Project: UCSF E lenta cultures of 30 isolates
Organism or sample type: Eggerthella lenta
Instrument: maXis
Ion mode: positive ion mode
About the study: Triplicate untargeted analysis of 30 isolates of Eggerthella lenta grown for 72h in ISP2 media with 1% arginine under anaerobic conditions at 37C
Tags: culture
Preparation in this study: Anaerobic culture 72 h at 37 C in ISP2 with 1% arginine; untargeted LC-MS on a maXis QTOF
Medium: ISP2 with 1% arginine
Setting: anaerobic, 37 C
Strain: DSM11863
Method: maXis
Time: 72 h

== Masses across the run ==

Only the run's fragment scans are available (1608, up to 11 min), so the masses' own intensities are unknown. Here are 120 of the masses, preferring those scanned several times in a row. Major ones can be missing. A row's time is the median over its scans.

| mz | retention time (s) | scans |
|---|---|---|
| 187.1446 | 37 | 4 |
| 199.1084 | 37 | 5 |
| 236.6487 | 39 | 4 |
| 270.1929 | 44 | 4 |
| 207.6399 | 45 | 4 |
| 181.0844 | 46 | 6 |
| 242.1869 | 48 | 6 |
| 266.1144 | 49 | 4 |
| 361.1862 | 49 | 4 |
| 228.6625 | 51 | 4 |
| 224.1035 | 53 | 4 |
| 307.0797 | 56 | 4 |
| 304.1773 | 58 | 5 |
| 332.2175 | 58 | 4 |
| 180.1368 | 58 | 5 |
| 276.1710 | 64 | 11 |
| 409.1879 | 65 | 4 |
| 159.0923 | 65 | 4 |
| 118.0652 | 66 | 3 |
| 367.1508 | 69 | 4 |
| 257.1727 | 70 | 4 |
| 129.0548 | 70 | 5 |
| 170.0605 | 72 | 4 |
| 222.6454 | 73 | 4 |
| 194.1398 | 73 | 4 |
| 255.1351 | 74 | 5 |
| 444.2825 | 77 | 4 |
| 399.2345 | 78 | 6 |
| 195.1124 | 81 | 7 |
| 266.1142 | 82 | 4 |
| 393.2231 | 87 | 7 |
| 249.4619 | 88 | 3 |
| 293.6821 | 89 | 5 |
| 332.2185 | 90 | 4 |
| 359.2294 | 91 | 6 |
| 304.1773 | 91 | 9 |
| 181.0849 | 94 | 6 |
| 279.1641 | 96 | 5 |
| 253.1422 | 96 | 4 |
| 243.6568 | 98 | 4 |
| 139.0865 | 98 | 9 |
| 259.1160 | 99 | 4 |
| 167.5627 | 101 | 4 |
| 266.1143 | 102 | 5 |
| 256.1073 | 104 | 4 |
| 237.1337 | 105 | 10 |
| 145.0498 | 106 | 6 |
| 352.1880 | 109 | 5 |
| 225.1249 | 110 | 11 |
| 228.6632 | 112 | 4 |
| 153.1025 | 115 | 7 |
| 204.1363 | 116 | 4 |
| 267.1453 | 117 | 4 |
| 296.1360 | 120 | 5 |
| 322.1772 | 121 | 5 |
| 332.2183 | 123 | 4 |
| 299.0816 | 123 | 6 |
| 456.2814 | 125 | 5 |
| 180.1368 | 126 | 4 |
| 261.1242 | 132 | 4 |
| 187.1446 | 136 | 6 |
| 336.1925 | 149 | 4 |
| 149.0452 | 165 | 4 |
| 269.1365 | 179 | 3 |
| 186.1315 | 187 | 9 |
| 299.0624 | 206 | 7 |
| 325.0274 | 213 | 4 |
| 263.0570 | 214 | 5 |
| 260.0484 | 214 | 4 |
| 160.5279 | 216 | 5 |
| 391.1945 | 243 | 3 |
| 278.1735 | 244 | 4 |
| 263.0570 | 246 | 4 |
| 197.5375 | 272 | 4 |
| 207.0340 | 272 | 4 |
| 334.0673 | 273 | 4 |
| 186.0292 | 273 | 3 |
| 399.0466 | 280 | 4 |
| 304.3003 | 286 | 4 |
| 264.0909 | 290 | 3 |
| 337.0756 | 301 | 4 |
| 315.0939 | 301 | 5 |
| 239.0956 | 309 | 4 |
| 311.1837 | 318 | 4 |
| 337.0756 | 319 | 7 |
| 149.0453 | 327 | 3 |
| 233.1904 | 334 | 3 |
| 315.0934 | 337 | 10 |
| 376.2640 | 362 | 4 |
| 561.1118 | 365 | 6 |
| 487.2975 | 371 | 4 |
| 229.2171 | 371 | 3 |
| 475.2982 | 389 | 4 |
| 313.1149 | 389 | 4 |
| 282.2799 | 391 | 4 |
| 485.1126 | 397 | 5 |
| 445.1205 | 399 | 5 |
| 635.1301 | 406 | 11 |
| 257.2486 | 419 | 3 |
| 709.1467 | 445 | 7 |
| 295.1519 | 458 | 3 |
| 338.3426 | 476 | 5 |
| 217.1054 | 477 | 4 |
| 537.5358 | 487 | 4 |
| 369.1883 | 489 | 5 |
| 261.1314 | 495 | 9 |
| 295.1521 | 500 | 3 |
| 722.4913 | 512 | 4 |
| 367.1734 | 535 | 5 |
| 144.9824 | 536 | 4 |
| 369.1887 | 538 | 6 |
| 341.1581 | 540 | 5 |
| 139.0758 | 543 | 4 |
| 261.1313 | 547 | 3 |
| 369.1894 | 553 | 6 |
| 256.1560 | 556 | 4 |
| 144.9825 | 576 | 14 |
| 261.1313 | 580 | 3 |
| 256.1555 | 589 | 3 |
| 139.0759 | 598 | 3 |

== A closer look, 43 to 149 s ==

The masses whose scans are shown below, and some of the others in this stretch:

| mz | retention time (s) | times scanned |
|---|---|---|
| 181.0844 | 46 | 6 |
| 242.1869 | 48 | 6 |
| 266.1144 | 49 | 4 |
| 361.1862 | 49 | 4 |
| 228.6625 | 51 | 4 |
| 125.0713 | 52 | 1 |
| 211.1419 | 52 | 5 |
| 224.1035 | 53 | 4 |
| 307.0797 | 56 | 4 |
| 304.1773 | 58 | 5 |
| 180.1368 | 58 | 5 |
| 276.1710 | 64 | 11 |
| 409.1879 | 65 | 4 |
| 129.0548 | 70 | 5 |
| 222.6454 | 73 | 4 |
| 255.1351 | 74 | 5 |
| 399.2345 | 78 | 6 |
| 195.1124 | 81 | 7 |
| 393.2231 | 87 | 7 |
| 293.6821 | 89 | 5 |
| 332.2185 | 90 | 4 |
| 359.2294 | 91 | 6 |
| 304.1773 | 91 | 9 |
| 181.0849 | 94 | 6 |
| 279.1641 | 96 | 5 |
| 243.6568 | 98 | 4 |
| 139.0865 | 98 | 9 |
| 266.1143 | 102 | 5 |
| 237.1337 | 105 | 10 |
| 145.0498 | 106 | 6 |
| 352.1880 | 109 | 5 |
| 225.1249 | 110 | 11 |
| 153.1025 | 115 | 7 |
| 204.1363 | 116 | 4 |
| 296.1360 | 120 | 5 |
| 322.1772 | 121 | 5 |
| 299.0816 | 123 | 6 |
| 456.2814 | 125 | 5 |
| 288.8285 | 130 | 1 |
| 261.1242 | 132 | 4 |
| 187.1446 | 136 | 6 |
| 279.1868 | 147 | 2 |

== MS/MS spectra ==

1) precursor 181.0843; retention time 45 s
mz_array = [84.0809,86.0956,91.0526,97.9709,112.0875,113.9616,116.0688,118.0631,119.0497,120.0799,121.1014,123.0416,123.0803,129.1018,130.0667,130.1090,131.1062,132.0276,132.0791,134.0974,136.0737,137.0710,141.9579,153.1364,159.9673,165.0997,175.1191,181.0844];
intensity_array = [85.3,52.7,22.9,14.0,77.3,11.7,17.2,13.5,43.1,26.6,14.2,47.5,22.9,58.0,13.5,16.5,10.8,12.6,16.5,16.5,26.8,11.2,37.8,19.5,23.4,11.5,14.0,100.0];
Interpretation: Fragments with one fitting formula: 121.1014 C9H13+.

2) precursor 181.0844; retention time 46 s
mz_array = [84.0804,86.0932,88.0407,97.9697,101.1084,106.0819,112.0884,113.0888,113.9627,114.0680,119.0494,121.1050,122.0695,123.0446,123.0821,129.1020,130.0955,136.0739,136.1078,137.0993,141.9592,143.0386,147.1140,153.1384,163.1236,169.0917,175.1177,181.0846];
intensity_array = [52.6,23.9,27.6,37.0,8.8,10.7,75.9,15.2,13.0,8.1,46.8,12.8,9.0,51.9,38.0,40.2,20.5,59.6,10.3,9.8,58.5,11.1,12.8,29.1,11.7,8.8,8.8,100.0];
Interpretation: Fragments with one fitting formula: 123.0446 C7H7O2+, 101.1084 C5H13N2+.

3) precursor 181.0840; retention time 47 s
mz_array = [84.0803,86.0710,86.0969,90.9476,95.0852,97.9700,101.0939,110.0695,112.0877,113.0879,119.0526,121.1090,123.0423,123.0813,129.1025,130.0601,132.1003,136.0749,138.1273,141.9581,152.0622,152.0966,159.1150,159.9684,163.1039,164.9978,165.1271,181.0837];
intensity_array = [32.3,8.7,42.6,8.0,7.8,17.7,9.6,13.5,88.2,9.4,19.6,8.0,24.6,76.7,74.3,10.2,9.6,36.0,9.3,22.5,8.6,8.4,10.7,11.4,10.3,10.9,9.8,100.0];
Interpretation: Fragments with one fitting formula: 95.0852 C7H11+, 86.0710 C3H8N3+.

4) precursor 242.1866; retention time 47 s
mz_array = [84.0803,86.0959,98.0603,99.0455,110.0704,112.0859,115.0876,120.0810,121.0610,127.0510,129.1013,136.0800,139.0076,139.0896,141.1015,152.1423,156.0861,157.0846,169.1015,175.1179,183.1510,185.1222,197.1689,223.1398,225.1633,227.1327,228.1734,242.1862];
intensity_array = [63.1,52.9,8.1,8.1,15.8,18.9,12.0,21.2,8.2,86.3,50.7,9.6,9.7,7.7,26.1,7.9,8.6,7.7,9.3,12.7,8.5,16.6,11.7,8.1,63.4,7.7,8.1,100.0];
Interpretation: Ion formula C12H24N3O2+; adduct and structure open. This scan alone may not settle the call. (p = 0.91).
Peaks:
242.1862 = C12H24N3O2+ precursor
141.1015 = C7H13N2O+
127.0510 = C5H7N2O2+
120.0810 = C8H10N+
115.0876 = C5H11N2O+
98.0603 = C5H8NO+
86.0959 = C5H12N+
84.0803 = C5H10N+
Chance of each structure:
H-Lys-Leu-OH, CC(C)CC(NC(=O)C(N)CCCCN)C(=O)O as [M+H-H2O]+: 0.25
3-(4-aminobutyl)-6-(2-methylpropyl)piperazine-2,5-dione, CC(C)CC1NC(=O)C(CCCCN)NC1=O as [M+H]+: 0.04
something else: 0.71

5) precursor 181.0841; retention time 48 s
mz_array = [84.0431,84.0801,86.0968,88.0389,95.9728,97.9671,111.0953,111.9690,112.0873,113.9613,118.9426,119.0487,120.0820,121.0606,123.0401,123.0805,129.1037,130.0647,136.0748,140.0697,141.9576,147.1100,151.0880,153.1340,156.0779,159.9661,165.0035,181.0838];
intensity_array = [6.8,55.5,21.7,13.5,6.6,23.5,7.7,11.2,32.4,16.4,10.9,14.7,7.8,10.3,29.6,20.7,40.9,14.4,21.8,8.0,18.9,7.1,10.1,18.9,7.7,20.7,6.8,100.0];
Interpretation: Fragments with one fitting formula: 130.0647 C9H8N+.

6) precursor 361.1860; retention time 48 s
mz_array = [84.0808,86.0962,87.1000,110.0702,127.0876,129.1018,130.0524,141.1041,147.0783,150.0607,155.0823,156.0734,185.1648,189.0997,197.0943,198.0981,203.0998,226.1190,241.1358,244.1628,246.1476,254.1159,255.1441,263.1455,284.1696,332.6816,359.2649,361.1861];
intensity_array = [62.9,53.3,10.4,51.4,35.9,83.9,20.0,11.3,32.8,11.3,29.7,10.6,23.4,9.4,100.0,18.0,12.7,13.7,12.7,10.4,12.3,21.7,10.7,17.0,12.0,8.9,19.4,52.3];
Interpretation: Fragments with one fitting formula: 127.0876 C6H11N2O+, 86.0962 C5H12N+, 84.0808 C5H10N+.

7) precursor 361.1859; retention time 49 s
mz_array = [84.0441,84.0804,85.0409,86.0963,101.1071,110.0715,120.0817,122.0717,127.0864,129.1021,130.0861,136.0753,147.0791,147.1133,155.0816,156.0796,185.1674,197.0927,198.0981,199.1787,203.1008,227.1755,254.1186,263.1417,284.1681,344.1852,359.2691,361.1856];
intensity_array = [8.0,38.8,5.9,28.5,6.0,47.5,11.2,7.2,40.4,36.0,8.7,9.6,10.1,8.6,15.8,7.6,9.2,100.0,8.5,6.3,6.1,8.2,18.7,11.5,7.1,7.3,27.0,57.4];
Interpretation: Fragments with one fitting formula: 120.0817 C8H10N+, 101.1071 C5H13N2+, 86.0963 C5H12N+, 84.0804 C5H10N+, 84.0441 C4H6NO+.

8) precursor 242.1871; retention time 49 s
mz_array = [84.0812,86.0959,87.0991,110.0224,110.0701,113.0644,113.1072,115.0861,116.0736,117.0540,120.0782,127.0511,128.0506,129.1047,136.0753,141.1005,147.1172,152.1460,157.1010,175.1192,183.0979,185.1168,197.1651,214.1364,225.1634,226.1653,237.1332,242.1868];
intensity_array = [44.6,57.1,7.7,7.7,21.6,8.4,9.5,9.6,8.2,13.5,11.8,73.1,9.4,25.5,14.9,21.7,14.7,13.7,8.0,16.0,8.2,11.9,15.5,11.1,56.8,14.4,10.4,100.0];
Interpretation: Ion formula C12H24N3O2+; adduct and structure open. This scan alone may not settle the call.

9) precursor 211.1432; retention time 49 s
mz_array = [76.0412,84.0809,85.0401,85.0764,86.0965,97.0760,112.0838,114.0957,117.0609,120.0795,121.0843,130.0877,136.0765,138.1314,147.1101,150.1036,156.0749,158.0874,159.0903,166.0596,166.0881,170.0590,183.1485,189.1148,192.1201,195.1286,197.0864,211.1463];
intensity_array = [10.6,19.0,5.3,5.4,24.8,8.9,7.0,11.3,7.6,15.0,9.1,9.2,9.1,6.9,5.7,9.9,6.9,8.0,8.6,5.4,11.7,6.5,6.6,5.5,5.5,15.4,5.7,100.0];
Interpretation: Mass differences fit CO to 183.1485, C3H9NO2 to 120.0795. Fragments with one fitting formula: 136.0765 C8H10NO+, 97.0760 C5H9N2+, 86.0965 C5H12N+, 85.0764 C4H9N2+, 85.0401 C3H5N2O+, 84.0809 C5H10N+.

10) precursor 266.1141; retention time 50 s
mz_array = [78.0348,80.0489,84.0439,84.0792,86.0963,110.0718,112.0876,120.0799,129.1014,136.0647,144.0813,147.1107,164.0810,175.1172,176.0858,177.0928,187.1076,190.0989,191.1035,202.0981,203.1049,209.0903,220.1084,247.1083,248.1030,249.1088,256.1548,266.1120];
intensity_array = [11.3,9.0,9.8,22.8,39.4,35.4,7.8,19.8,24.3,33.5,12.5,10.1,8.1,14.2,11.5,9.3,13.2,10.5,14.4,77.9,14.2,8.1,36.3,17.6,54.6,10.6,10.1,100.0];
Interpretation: Ranked ion formulas (unconfirmed): C12H16N3O4+, score 0.92. The first would be C12H15N3O4 as [M+H]+. Under C12H16N3O4+: assigned ions: 248.1030 C12H14N3O3+, 220.1084 C11H14N3O2+, 202.0981 C11H12N3O+, 144.0813 C10H10N+, 112.0876 C5H10N3+, 110.0718 C5H8N3+, 86.0963 C5H12N+, 84.0439 C4H6NO+, 80.0489 C5H6N+, 78.0348 C5H4N+. Mass differences fit H2O to 248.1030, CH2O2 to 220.1084, CH2O2 + H2O to 202.0981.

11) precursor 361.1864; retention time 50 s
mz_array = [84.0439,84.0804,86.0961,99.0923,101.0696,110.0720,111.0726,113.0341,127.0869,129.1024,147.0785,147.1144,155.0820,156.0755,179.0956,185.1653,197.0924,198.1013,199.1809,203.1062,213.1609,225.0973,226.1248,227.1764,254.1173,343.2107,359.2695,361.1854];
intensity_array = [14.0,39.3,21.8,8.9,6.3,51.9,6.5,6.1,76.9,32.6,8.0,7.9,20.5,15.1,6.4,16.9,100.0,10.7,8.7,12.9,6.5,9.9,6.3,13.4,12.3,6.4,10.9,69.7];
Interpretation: Fragments with one fitting formula: 113.0341 C4H5N2O2+, 99.0923 C5H11N2+, 86.0961 C5H12N+, 84.0804 C5H10N+, 84.0439 C4H6NO+.

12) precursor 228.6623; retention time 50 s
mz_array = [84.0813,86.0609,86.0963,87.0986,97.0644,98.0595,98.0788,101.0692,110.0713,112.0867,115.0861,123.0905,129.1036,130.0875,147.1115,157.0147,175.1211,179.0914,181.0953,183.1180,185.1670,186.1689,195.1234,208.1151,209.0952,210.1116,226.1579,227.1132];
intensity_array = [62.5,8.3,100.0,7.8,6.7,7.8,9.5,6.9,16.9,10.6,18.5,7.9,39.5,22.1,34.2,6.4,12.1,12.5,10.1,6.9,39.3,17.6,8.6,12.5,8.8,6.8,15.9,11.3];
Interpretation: Unknown.

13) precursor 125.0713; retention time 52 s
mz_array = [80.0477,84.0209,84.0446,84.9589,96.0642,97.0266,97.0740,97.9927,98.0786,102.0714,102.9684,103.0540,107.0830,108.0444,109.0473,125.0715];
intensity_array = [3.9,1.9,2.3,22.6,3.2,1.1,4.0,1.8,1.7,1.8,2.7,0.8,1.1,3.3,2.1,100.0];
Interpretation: Ion formula C6H9N2O+; adduct and structure open. This scan alone may not settle the call.

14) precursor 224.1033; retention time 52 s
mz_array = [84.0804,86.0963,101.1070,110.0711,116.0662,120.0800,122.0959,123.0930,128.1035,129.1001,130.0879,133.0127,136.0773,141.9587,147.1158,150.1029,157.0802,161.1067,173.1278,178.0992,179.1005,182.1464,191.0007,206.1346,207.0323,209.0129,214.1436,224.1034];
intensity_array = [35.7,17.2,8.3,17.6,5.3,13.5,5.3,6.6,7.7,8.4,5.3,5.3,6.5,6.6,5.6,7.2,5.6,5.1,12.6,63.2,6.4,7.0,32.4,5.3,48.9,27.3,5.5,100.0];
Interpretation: Likely formula C10H13N3O3 ([M+H]+, ion C10H14N3O3+).

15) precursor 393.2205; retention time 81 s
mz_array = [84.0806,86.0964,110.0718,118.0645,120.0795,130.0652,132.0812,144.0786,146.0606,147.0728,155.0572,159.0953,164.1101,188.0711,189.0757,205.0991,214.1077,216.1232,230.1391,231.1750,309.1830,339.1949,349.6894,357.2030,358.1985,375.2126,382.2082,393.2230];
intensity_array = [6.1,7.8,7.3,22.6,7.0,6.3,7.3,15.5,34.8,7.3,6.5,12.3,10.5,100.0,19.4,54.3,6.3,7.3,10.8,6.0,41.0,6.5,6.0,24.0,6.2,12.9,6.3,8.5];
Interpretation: Fragments with one fitting formula: 132.0812 C9H10N+, 130.0652 C9H8N+, 118.0645 C8H8N+, 86.0964 C5H12N+, 84.0806 C5H10N+.

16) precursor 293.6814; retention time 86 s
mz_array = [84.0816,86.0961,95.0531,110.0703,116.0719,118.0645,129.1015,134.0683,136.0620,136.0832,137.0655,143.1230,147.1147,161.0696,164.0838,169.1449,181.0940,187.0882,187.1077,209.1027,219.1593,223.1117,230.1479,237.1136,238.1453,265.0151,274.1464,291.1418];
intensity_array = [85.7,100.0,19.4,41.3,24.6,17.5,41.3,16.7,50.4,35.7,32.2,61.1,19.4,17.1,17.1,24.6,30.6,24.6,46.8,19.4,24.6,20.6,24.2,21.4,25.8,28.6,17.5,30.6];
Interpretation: Fragments with one fitting formula: 86.0961 C5H12N+, 84.0816 C5H10N+.

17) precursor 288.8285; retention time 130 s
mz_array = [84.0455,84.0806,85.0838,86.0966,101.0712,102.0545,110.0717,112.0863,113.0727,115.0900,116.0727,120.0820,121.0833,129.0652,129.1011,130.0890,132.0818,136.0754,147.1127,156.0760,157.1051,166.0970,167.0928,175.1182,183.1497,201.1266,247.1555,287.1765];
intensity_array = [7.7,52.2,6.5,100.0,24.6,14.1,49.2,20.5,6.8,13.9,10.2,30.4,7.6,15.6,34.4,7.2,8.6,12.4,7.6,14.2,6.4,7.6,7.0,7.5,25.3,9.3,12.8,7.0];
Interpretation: Fragments with one fitting formula: 86.0966 C5H12N+, 84.0806 C5H10N+, 84.0455 C4H6NO+.

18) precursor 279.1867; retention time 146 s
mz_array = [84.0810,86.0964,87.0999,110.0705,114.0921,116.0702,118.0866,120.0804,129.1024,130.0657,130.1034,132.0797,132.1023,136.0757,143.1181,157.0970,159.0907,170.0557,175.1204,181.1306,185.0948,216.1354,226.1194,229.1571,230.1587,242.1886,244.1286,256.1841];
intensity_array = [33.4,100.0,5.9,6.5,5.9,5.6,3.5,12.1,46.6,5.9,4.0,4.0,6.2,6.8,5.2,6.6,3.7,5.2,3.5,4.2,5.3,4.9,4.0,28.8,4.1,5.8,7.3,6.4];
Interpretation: Fragments with one fitting formula: 130.0657 C9H8N+, 120.0804 C8H10N+, 114.0921 C6H12NO+, 86.0964 C5H12N+, 84.0810 C5H10N+.

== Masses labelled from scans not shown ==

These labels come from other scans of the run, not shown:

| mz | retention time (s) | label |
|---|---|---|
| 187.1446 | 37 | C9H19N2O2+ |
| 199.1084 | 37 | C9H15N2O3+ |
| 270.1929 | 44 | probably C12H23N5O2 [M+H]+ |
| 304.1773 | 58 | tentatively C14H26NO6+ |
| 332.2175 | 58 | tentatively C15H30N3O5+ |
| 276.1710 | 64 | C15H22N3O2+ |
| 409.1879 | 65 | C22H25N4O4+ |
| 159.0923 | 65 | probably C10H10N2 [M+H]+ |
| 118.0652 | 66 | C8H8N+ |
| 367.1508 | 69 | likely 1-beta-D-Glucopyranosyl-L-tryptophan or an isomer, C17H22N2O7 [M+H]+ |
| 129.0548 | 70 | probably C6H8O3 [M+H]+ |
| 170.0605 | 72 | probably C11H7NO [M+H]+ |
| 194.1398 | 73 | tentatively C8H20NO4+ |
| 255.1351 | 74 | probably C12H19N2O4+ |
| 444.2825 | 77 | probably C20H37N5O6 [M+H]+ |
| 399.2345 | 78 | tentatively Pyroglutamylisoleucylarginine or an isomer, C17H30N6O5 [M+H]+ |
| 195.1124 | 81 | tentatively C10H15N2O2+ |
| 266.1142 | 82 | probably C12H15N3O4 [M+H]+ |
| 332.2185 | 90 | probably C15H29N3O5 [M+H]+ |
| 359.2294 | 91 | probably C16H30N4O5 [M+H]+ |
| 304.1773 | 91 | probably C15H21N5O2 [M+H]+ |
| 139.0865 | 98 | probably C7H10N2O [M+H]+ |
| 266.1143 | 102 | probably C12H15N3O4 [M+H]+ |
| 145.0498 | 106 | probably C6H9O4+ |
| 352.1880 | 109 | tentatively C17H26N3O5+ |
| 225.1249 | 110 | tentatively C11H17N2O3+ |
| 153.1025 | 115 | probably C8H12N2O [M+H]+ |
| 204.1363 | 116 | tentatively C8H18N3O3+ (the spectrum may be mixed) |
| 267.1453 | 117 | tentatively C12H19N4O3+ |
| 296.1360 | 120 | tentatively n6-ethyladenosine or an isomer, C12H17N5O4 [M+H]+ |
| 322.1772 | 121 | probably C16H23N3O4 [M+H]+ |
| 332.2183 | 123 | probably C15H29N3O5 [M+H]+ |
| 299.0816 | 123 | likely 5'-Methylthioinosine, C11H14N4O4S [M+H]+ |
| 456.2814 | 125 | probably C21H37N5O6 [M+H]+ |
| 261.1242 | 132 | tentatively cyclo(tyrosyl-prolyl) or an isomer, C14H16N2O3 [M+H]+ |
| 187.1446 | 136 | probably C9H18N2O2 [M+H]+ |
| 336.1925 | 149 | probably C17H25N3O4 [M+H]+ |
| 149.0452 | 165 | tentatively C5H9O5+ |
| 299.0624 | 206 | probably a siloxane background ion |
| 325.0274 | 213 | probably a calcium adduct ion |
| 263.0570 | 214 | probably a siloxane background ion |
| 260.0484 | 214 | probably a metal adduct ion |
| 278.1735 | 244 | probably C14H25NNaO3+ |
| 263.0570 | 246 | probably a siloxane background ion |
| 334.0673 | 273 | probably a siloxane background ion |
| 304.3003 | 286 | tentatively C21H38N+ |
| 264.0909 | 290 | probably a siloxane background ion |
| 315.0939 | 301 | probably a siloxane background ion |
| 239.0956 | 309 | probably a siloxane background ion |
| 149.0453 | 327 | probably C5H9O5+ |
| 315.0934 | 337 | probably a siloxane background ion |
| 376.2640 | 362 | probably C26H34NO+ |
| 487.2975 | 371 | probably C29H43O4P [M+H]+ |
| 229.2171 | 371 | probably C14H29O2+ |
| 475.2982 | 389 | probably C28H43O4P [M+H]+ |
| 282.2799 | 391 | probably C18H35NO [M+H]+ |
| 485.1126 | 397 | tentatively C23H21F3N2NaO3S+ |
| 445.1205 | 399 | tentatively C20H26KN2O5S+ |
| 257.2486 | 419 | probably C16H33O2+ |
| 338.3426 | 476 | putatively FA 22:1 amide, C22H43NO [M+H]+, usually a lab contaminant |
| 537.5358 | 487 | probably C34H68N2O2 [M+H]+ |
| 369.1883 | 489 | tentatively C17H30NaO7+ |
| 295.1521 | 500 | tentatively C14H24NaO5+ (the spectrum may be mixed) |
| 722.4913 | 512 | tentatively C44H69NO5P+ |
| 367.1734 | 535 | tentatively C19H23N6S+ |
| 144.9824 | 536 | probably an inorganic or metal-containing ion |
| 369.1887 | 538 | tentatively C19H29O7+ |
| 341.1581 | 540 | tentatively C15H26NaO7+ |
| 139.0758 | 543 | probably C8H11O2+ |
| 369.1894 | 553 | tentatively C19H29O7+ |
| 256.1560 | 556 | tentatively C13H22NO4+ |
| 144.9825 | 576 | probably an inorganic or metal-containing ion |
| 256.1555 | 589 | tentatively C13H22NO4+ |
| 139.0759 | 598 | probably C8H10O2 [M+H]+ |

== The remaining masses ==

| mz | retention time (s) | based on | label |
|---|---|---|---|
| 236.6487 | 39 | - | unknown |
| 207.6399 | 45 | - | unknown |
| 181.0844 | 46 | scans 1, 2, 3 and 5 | unknown |
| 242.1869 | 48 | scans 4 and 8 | probably C12H24N3O2+ |
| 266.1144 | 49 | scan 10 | unknown |
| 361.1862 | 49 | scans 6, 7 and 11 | unknown |
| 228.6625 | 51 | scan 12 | unknown |
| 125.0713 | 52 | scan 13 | probably C6H9N2O+ |
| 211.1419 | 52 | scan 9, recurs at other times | unknown (perhaps background, or a peak's tail) |
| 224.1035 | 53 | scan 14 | probably C10H13N3O3 [M+H]+ |
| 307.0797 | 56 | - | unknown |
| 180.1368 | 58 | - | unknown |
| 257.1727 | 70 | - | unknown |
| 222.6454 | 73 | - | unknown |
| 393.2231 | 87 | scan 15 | unknown |
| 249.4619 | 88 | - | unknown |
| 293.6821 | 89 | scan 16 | unknown |
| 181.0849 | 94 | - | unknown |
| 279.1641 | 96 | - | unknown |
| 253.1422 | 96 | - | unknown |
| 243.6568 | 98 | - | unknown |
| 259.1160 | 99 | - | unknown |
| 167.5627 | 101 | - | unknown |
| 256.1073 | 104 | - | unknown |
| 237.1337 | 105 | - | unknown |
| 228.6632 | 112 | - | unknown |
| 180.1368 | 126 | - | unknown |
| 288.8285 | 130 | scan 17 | unknown |
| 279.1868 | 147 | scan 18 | unknown |
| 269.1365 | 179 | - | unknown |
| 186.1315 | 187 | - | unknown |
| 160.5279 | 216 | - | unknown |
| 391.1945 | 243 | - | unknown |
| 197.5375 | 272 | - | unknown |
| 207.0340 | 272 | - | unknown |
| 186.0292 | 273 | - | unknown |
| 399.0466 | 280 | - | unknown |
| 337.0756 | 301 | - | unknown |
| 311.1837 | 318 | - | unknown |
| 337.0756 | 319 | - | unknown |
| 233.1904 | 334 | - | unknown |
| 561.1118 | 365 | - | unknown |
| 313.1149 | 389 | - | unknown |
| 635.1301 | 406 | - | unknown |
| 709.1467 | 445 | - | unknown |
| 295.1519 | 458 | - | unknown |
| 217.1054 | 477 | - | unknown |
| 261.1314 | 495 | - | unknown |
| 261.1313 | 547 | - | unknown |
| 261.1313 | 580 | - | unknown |